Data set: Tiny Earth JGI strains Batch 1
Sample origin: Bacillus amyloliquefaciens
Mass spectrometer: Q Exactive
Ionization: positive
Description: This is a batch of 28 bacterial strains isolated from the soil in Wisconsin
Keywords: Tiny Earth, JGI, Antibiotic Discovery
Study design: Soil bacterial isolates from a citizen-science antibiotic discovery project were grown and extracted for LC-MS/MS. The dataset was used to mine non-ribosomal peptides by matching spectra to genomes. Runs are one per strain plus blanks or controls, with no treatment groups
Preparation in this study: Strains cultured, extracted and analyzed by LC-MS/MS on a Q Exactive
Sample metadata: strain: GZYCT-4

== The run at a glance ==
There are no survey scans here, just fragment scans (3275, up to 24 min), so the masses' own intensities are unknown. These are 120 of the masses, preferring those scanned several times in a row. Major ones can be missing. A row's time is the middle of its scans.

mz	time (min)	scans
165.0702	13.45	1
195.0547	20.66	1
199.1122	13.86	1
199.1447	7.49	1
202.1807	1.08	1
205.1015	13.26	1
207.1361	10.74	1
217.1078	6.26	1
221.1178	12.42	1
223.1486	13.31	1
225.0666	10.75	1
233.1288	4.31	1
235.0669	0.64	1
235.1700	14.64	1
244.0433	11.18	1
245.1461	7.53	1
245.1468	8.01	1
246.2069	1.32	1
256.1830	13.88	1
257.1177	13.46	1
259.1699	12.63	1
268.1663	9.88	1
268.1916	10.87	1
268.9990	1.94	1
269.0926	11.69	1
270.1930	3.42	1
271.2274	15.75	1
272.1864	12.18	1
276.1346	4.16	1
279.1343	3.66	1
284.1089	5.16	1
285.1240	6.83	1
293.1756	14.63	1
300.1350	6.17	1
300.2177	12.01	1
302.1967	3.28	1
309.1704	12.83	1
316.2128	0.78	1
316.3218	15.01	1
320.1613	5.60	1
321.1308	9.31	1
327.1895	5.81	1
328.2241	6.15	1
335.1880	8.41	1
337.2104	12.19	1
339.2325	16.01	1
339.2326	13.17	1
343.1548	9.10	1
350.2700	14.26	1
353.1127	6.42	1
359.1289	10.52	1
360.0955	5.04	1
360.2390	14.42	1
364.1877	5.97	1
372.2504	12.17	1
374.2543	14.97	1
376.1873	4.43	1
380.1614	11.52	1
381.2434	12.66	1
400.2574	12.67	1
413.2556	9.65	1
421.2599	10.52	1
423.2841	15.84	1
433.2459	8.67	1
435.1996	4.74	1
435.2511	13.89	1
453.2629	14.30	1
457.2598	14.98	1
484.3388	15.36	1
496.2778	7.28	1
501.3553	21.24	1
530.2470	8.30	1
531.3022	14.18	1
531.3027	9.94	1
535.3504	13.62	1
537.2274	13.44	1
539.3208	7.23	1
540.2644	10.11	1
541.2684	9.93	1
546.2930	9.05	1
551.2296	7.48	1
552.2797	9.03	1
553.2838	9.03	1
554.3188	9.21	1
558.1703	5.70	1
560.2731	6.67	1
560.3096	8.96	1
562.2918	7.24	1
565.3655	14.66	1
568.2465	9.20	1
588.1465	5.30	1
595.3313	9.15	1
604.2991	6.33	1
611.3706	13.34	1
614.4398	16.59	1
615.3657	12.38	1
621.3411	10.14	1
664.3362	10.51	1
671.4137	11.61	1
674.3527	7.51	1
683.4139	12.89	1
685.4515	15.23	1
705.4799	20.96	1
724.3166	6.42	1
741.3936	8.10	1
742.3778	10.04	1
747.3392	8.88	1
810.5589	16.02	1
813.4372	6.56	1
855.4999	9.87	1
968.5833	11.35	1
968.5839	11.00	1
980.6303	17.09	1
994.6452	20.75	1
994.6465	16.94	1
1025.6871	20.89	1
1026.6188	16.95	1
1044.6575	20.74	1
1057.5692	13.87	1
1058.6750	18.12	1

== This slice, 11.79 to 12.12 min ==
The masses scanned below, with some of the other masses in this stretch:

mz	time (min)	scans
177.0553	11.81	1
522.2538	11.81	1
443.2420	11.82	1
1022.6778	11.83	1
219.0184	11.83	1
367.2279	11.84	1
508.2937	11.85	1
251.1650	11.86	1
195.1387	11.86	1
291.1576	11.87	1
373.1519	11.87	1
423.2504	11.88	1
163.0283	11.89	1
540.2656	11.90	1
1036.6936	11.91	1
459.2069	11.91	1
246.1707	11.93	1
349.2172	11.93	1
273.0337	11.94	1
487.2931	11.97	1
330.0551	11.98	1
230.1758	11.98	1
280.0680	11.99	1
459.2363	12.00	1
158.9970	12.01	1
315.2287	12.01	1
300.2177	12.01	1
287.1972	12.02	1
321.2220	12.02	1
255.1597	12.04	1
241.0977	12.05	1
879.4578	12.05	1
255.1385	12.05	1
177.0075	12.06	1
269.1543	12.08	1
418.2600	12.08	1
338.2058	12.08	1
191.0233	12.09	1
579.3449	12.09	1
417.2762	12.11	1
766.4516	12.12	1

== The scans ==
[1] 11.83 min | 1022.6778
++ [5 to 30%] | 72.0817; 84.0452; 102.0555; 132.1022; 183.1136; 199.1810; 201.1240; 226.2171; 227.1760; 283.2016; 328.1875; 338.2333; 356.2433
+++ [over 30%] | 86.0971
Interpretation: C52H92N7O13+; most likely C52H91N7O13 as [M+H]+. No structure assigned. Class: Peptidomimetics.
Peaks:
- 72.0817: C4H10N+
- 84.0452: C4H6NO+
- 86.0971: C5H12N+
- 102.0555: C4H8NO2+
- 132.1022: C6H14NO2+
- 183.1136: C9H15N2O2+
- 199.1810: C11H23N2O+
- 201.1240: C9H17N2O3+
- 226.2171: C14H28NO+
- 227.1760: C12H23N2O2+
- 328.1875: C15H26N3O5+
- 338.2333: C19H32NO4+

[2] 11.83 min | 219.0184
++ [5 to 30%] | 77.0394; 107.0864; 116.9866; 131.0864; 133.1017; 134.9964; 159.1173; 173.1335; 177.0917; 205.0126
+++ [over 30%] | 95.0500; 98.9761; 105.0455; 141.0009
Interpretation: Fragments with one fitting formula: 105.0455 C6H5N2+. No confident formula. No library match.

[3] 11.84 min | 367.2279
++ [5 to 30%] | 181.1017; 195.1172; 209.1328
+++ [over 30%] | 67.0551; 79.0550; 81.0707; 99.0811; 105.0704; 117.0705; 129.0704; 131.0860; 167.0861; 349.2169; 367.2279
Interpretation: The ion is C24H31O3+.
Peaks:
- 67.0551: C5H7+
- 79.0550: C6H7+
- 81.0707: C6H9+
- 99.0811: C6H11O+
- 105.0704: C8H9+
- 117.0705: C9H9+
- 129.0704: C10H9+
- 131.0860: C10H11+
- 167.0861: C13H11+
- 181.1017: C14H13+
- 195.1172: C15H15+
- 209.1328: C16H17+
- 349.2169: C24H29O2+
- 367.2279: precursor
Ranked candidates:
- 0.27 Drospirenone, CC12CCC(=O)C=C1C1CC1C1C2CCC2(C)C1C1CC1C21CCC(=O)O1 as [M+H]+
- 0.04 7,13-epoxyl-macrolactin A, CC1CCCC=CC=CC(O)CC2CC=CC=CC(CC=CC=CC(=O)O1)O2 as [M+H-H2O]+
- 0.69 other

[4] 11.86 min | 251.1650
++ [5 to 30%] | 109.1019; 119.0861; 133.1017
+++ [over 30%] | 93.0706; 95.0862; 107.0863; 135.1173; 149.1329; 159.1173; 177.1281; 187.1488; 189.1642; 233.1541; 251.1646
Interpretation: The ion is C15H23O3+.
Peaks:
- 93.0706: C7H9+
- 95.0862: C7H11+
- 107.0863: C8H11+
- 109.1019: C8H13+
- 119.0861: C9H11+
- 133.1017: C10H13+
- 135.1173: C10H15+
- 149.1329: C11H17+
- 159.1173: C12H15+
- 177.1281: C12H17O+
- 187.1488: C14H19+
- 189.1642: C14H21+
- 233.1541: C15H21O2+
- 251.1646: precursor

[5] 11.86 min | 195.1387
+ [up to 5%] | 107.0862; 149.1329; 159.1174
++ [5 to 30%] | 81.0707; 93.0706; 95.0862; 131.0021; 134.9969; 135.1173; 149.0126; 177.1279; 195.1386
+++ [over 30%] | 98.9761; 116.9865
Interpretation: Tentative composition C12H19O2+. Much of the strong signal is not assigned to this ion.

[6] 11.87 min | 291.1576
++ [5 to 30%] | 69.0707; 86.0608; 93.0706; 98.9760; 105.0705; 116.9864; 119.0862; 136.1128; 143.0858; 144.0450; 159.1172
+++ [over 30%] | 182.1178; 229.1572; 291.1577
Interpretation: Fragments with one fitting formula: 159.1172 C12H15+, 143.0858 C11H11+, 136.1128 C9H14N+, 119.0862 C9H11+, 105.0705 C8H9+, 93.0706 C7H9+, 86.0608 C4H8NO+. No confident formula. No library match.

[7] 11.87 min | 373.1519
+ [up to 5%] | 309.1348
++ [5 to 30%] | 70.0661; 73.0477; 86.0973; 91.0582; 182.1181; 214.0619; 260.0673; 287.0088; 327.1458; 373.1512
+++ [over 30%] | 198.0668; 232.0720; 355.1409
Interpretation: C18H21N4O5+; most likely C18H20N4O5 as [M+H]+. No structure assigned. Class: Carboxylic acids and derivatives.
Peaks:
- 70.0661: C4H8N+
- 86.0973: C5H12N+
- 182.1181: C10H16NO2+
- 198.0668: C11H8N3O+
- 214.0619: C11H8N3O2+
- 232.0720: C11H10N3O3+
- 260.0673: C12H10N3O4+
- 327.1458: C17H19N4O3+
- 355.1409: C18H19N4O4+
- 373.1512: precursor

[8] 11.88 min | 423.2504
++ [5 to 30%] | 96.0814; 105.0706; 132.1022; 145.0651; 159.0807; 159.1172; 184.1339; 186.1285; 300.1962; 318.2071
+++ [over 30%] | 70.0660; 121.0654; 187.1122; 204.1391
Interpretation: Fragments with one fitting formula: 159.1172 C12H15+, 159.0807 C11H11O+, 132.1022 C6H14NO2+, 121.0654 C8H9O+, 105.0706 C8H9+, 96.0814 C6H10N+. No confident formula. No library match.

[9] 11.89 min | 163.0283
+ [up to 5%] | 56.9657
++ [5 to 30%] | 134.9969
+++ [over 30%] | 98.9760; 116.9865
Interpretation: Likely inorganic or metal-containing ion.

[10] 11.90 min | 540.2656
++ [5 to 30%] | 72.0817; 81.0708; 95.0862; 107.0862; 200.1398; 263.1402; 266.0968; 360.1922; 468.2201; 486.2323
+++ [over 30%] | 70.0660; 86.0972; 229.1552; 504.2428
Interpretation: Fragments with one fitting formula: 107.0862 C8H11+, 95.0862 C7H11+, 86.0972 C5H12N+. No confident formula. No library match.

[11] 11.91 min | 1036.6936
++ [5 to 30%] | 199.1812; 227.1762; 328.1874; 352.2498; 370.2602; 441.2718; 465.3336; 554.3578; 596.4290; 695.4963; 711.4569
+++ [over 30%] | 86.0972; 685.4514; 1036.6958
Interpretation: [M+H]+ of C53H93N7O13; a weak lead is CCC(C)CCCCCCCC1CC(=O)NC(CCC(=O)OC)C(=O)NC(CC(C)C)C(=O)NC(CC(C)C)C(=O)NC(C(C)C)C(=O)NC(CC(=O)O)C(=O)NC(CC(C)C)C(=O)NC(CC(C)C)C(=O)O1 or something close to it. Class: Peptidomimetics.
Peaks:
- 86.0972: C5H12N+
- 199.1812: C11H23N2O+
- 227.1762: C12H23N2O2+
- 328.1874: C15H26N3O5+
- 352.2498: C20H34NO4+
- 370.2602: C20H36NO5+
- 465.3336: C26H45N2O5+
- 711.4569: C36H63N4O10+
- 1036.6958: precursor

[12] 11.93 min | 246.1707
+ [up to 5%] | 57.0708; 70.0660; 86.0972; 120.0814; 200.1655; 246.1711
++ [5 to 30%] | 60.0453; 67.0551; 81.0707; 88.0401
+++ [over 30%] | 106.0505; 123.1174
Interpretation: The ion is C12H24NO4+. Class: Carboxylic acids and derivatives.
Peaks:
- 60.0453: C2H6NO+
- 67.0551: C5H7+
- 70.0660: C4H8N+
- 81.0707: C6H9+
- 86.0972: C5H12N+
- 88.0401: C3H6NO2+
- 106.0505: C3H8NO3+
- 123.1174: C9H15+
- 246.1711: precursor

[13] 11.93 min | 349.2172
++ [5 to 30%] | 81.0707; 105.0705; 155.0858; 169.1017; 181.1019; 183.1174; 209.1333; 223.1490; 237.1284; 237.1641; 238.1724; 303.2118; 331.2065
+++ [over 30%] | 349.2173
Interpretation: The ion is best explained as C24H29O2+.
Peaks:
- 81.0707: C6H9+
- 105.0705: C8H9+
- 155.0858: C12H11+
- 169.1017: C13H13+
- 181.1019: C14H13+
- 183.1174: C14H15+
- 209.1333: C16H17+
- 223.1490: C17H19+
- 237.1284: C17H17O+
- 237.1641: C18H21+
- 238.1724: C18H22+•
- 303.2118: C23H27+
- 331.2065: C24H27O+
- 349.2173: precursor

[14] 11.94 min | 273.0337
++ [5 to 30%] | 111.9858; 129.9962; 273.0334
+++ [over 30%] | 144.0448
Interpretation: Likely Indolokine A5, O=C(O)c1csc(C(=O)c2c[nH]c3ccccc23)n1 (C13H8N2O3S, [M+H]+). Class: Indoles and derivatives.
Peaks:
- 111.9858: C4H2NOS+
- 129.9962: C4H4NO2S+ (piece *c1nc(C(=O)O)cs1)
- 144.0448: C9H6NO+ (piece *C(=O)c1c[nH]c2ccccc12)
- 273.0334: precursor
Ranked candidates for C13H8N2O3S [M+H]+:
- 0.73 Indolokine A5, O=C(O)c1csc(C(=O)c2c[nH]c3ccccc23)n1
- 0.03 1H-indole-3-carbonyl 1,3-thiazole-4-carboxylate, O=C(OC(=O)c1c[nH]c2ccccc12)c1cscn1
- 0.24 other

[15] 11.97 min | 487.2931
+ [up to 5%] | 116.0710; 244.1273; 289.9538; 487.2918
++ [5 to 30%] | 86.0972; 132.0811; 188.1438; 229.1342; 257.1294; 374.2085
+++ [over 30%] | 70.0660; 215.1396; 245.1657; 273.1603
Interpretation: C26H39N4O5+; most likely C26H38N4O5 as [M+H]+. No structure assigned.
Peaks:
- 70.0660: C4H8N+
- 86.0972: C5H12N+
- 116.0710: C5H10NO2+
- 132.0811: C9H10N+
- 188.1438: C13H18N+
- 215.1396: C10H19N2O3+
- 229.1342: C14H17N2O+
- 245.1657: C15H21N2O+
- 257.1294: C15H17N2O2+
- 273.1603: C16H21N2O2+
- 374.2085: C20H28N3O4+
- 487.2918: precursor

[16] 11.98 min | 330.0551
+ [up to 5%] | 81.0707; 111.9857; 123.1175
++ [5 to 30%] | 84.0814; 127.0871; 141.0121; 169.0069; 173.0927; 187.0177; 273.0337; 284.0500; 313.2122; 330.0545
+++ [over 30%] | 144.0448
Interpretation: Likely Indolokine A3, O=C(O)CNC(=O)c1csc(C(=O)c2c[nH]c3ccccc23)n1 (C15H11N3O4S, [M+H]+).
Peaks:
- 141.0121: C5H5N2OS+
- 144.0448: C9H6NO+ (piece *C(=O)c1c[nH]c2ccccc12)
- 169.0069: C6H5N2O2S+
- 273.0337: C13H9N2O3S+
- 284.0500: C14H10N3O2S+
- 330.0545: precursor
Ranked candidates for C15H11N3O4S [M+H]+:
- 0.76 Indolokine A3, O=C(O)CNC(=O)c1csc(C(=O)c2c[nH]c3ccccc23)n1
- 0.24 other

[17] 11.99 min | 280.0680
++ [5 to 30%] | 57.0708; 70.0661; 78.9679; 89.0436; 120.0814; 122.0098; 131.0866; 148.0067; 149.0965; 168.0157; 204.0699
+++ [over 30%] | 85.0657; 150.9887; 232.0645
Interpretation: Tentative composition C10H18NO4S2+.
Peaks:
- 57.0708: C4H9+
- 70.0661: C4H8N+
- 78.9679: CH3S2+
- 85.0657: C5H9O+
- 120.0814: C8H10N+
- 122.0098: C3H8NS2+
- 131.0866: C10H11+
- 148.0067: C4H6NO3S+
- 149.0965: C10H13O+
- 150.9887: C4H7O2S2+
- 168.0157: C4H10NO2S2+
- 204.0699: C8H14NO3S+
- 232.0645: C9H14NO4S+

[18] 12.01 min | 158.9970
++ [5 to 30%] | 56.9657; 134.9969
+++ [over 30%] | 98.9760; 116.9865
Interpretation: Likely inorganic or metal-containing ion.

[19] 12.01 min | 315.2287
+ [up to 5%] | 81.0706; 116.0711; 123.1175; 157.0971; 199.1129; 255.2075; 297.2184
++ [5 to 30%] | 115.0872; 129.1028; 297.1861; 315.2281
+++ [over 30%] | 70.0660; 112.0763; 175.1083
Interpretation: C16H31N2O4+; most likely C16H30N2O4 as [M+H]+. No structure assigned.
Peaks:
- 70.0660: C4H8N+
- 112.0763: C6H10NO+
- 115.0872: C5H11N2O+
- 129.1028: C6H13N2O+
- 175.1083: C7H15N2O3+
- 255.2075: C14H27N2O2+
- 315.2281: precursor
Ranked candidates for C16H30N2O4 [M+H]+:
- 0.07 CCCCCCCCC(=O)NC(CCCNC(C)=O)C(=O)O (in silico)
- 0.05 CCCCCCCCC(=O)NCCCC(NC(C)=O)C(=O)O (in silico)
- 0.88 other

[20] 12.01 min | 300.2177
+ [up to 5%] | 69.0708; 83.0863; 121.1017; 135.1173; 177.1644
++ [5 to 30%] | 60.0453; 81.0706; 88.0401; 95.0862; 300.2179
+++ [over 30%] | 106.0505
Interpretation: C16H30NO4+; most likely C16H29NO4 as [M+H]+. No structure assigned. Class: Carboxylic acids and derivatives.
Peaks:
- 60.0453: C2H6NO+
- 69.0708: C5H9+
- 81.0706: C6H9+
- 88.0401: C3H6NO2+
- 95.0862: C7H11+
- 106.0505: C3H8NO3+
- 300.2179: precursor

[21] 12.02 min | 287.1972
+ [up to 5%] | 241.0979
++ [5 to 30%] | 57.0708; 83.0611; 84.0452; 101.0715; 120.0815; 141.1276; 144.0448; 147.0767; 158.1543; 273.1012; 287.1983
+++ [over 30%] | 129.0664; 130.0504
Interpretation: C14H27N2O4+; most likely C14H26N2O4 as [M+H]+. No structure assigned. Class: Carboxylic acids and derivatives.
Peaks:
- 57.0708: C4H9+
- 83.0611: C4H7N2+
- 84.0452: C4H6NO+
- 101.0715: C4H9N2O+
- 120.0815: C8H10N+
- 129.0664: C5H9N2O2+
- 130.0504: C5H8NO3+
- 141.1276: C9H17O+
- 144.0448: C9H6NO+
- 147.0767: C5H11N2O3+
- 158.1543: C9H20NO+
- 287.1983: precursor

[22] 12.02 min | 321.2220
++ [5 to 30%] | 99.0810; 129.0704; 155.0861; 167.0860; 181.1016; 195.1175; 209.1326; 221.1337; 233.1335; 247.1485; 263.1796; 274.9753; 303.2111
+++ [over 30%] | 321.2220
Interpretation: Level 4: C23H29O+.
Peaks:
- 99.0810: C6H11O+
- 129.0704: C10H9+
- 155.0861: C12H11+
- 167.0860: C13H11+
- 181.1016: C14H13+
- 195.1175: C15H15+
- 209.1326: C16H17+
- 221.1337: C17H17+
- 233.1335: C18H17+
- 247.1485: C19H19+
- 263.1796: C20H23+
- 303.2111: C23H27+
- 321.2220: precursor

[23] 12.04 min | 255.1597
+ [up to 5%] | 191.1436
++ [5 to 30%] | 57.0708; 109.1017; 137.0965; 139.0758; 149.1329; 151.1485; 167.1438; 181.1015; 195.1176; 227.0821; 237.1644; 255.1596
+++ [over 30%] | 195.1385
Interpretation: C14H23O4+; most likely C14H22O4 as [M+H]+. No structure assigned.
Peaks:
- 57.0708: C4H9+
- 109.1017: C8H13+
- 137.0965: C9H13O+
- 139.0758: C8H11O2+
- 149.1329: C11H17+
- 151.1485: C11H19+
- 167.1438: C11H19O+
- 191.1436: C13H19O+
- 195.1385: C12H19O2+
- 255.1596: precursor

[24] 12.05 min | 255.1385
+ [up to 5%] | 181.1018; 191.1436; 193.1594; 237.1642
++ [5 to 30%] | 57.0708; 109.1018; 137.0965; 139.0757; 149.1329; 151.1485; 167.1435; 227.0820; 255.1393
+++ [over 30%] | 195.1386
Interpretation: The ion is C17H19O2+.

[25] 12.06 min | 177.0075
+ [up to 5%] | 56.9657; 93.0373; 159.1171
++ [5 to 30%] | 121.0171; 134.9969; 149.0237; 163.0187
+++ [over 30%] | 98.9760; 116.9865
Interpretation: Likely calcium adduct ion: CaC4H9O5+.

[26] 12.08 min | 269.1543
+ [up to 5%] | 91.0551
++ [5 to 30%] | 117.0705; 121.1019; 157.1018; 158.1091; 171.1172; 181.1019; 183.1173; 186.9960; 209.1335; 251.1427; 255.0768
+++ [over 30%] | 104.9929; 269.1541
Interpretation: Tentative composition C18H21O2+. Much of the strong signal is not assigned to this ion.

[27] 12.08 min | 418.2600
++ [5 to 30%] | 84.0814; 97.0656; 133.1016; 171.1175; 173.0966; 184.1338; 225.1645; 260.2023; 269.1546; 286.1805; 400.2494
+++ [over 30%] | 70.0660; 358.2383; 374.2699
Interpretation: C24H36NO5+; most likely C24H35NO5 as [M+H]+. No structure assigned.
Peaks:
- 70.0660: C4H8N+
- 84.0814: C5H10N+
- 97.0656: C6H9O+
- 133.1016: C10H13+
- 171.1175: C13H15+
- 173.0966: C12H13O+
- 184.1338: C10H18NO2+
- 225.1645: C17H21+
- 260.2023: C17H26NO+
- 269.1546: C18H21O2+
- 286.1805: C18H24NO2+
- 358.2383: C22H32NO3+
- 374.2699: C23H36NO3+
- 400.2494: C24H34NO4+

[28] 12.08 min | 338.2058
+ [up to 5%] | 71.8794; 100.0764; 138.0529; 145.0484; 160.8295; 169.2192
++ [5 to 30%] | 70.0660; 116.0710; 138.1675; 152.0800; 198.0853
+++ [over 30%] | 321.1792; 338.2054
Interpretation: C15H29N3NaO4+; most likely C15H29N3O4 as [M+Na]+. No structure assigned. Class: Carboxylic acids and derivatives.
Peaks:
- 70.0660: C4H8N+
- 100.0764: C5H10NO+
- 116.0710: C5H10NO2+
- 138.0529: C5H9NNaO2+
- 145.0484: C4H10NaO4+
- 152.0800: C5H11N3NaO+
- 198.0853: C6H13N3NaO3+
- 321.1792: C15H26N2NaO4+
- 338.2054: precursor
Ranked candidates for C15H29N3O4 [M+Na]+:
- 0.18 Citrulline-C9:0, CCCCCCCCC(=O)NC(CCCNC(N)=O)C(=O)O (in silico)
- 0.82 other

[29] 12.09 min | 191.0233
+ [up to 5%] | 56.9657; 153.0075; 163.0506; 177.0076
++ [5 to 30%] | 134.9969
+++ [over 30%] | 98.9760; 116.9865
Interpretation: Likely calcium adduct ion: CaC5H11O5+.

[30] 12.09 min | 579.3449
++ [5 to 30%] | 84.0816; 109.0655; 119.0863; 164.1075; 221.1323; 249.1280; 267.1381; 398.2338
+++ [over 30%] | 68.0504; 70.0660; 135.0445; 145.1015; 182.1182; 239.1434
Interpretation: Tentative composition C34H47N2O6+.
Peaks:
- 68.0504: C4H6N+
- 70.0660: C4H8N+
- 84.0816: C5H10N+
- 109.0655: C7H9O+
- 119.0863: C9H11+
- 135.0445: C8H7O2+
- 145.1015: C11H13+
- 164.1075: C10H14NO+
- 182.1182: C10H16NO2+
- 221.1323: C17H17+
- 239.1434: C17H19O+
- 249.1280: C18H17O+
- 267.1381: C18H19O2+
- 398.2338: C24H32NO4+

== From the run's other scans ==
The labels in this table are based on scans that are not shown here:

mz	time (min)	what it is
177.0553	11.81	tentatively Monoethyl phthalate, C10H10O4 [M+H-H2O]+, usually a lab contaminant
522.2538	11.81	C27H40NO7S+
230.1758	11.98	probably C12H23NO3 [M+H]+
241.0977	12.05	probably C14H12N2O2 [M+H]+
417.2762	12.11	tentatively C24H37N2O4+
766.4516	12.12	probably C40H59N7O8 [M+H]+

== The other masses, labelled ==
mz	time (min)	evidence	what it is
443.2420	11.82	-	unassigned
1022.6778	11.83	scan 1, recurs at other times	probably C52H91N7O13 [M+H]+ (perhaps background, or a peak's tail)
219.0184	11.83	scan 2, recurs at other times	unassigned (perhaps background, or a peak's tail)
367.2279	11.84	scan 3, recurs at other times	C24H31O3+ (perhaps background, or a peak's tail)
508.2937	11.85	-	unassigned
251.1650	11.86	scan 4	C15H23O3+
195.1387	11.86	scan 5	tentatively C12H19O2+ (the spectrum may be mixed)
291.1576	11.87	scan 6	unassigned
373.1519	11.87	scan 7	probably C18H20N4O5 [M+H]+
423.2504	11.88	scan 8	unassigned
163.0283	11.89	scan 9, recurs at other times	probably an inorganic or metal-containing ion (perhaps background, or a peak's tail)
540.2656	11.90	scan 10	unassigned
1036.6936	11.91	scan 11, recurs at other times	tentatively CCC(C)CCCCCCCC1CC(=O)NC(CCC(=O)OC)C(=O)NC(CC(C)C)C(=O)NC(CC(C)C)C(=O)NC(C(C)C)C(=O)NC(CC(=O)O)C(=O)NC(CC(C)C)C(=O)NC(CC(C)C)C(=O)O1 or an isomer, C53H93N7O13 [M+H]+ (perhaps background, or a peak's tail)
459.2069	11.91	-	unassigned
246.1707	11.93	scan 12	C12H24NO4+
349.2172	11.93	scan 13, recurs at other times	C24H29O2+ (perhaps background, or a peak's tail)
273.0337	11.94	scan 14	likely Indolokine A5, C13H8N2O3S [M+H]+
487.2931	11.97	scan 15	probably C26H38N4O5 [M+H]+
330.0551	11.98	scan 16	likely Indolokine A3, C15H11N3O4S [M+H]+
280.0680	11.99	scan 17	tentatively C10H18NO4S2+
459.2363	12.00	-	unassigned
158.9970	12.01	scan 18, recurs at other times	probably an inorganic or metal-containing ion (perhaps background, or a peak's tail)
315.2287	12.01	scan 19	probably C16H30N2O4 [M+H]+
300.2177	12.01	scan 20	probably C16H29NO4 [M+H]+
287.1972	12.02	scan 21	probably C14H26N2O4 [M+H]+
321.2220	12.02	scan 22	C23H29O+
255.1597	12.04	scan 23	probably C14H22O4 [M+H]+
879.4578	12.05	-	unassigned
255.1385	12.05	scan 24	probably C17H19O2+
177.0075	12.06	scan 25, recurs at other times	probably a calcium adduct ion (perhaps background, or a peak's tail)
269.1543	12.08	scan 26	tentatively C18H21O2+ (the spectrum may be mixed)
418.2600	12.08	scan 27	probably C24H35NO5 [M+H]+
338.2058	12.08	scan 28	probably C15H29N3O4 [M+Na]+
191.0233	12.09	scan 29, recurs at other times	probably a calcium adduct ion (perhaps background, or a peak's tail)
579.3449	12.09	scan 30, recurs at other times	tentatively C34H47N2O6+ (perhaps background, or a peak's tail)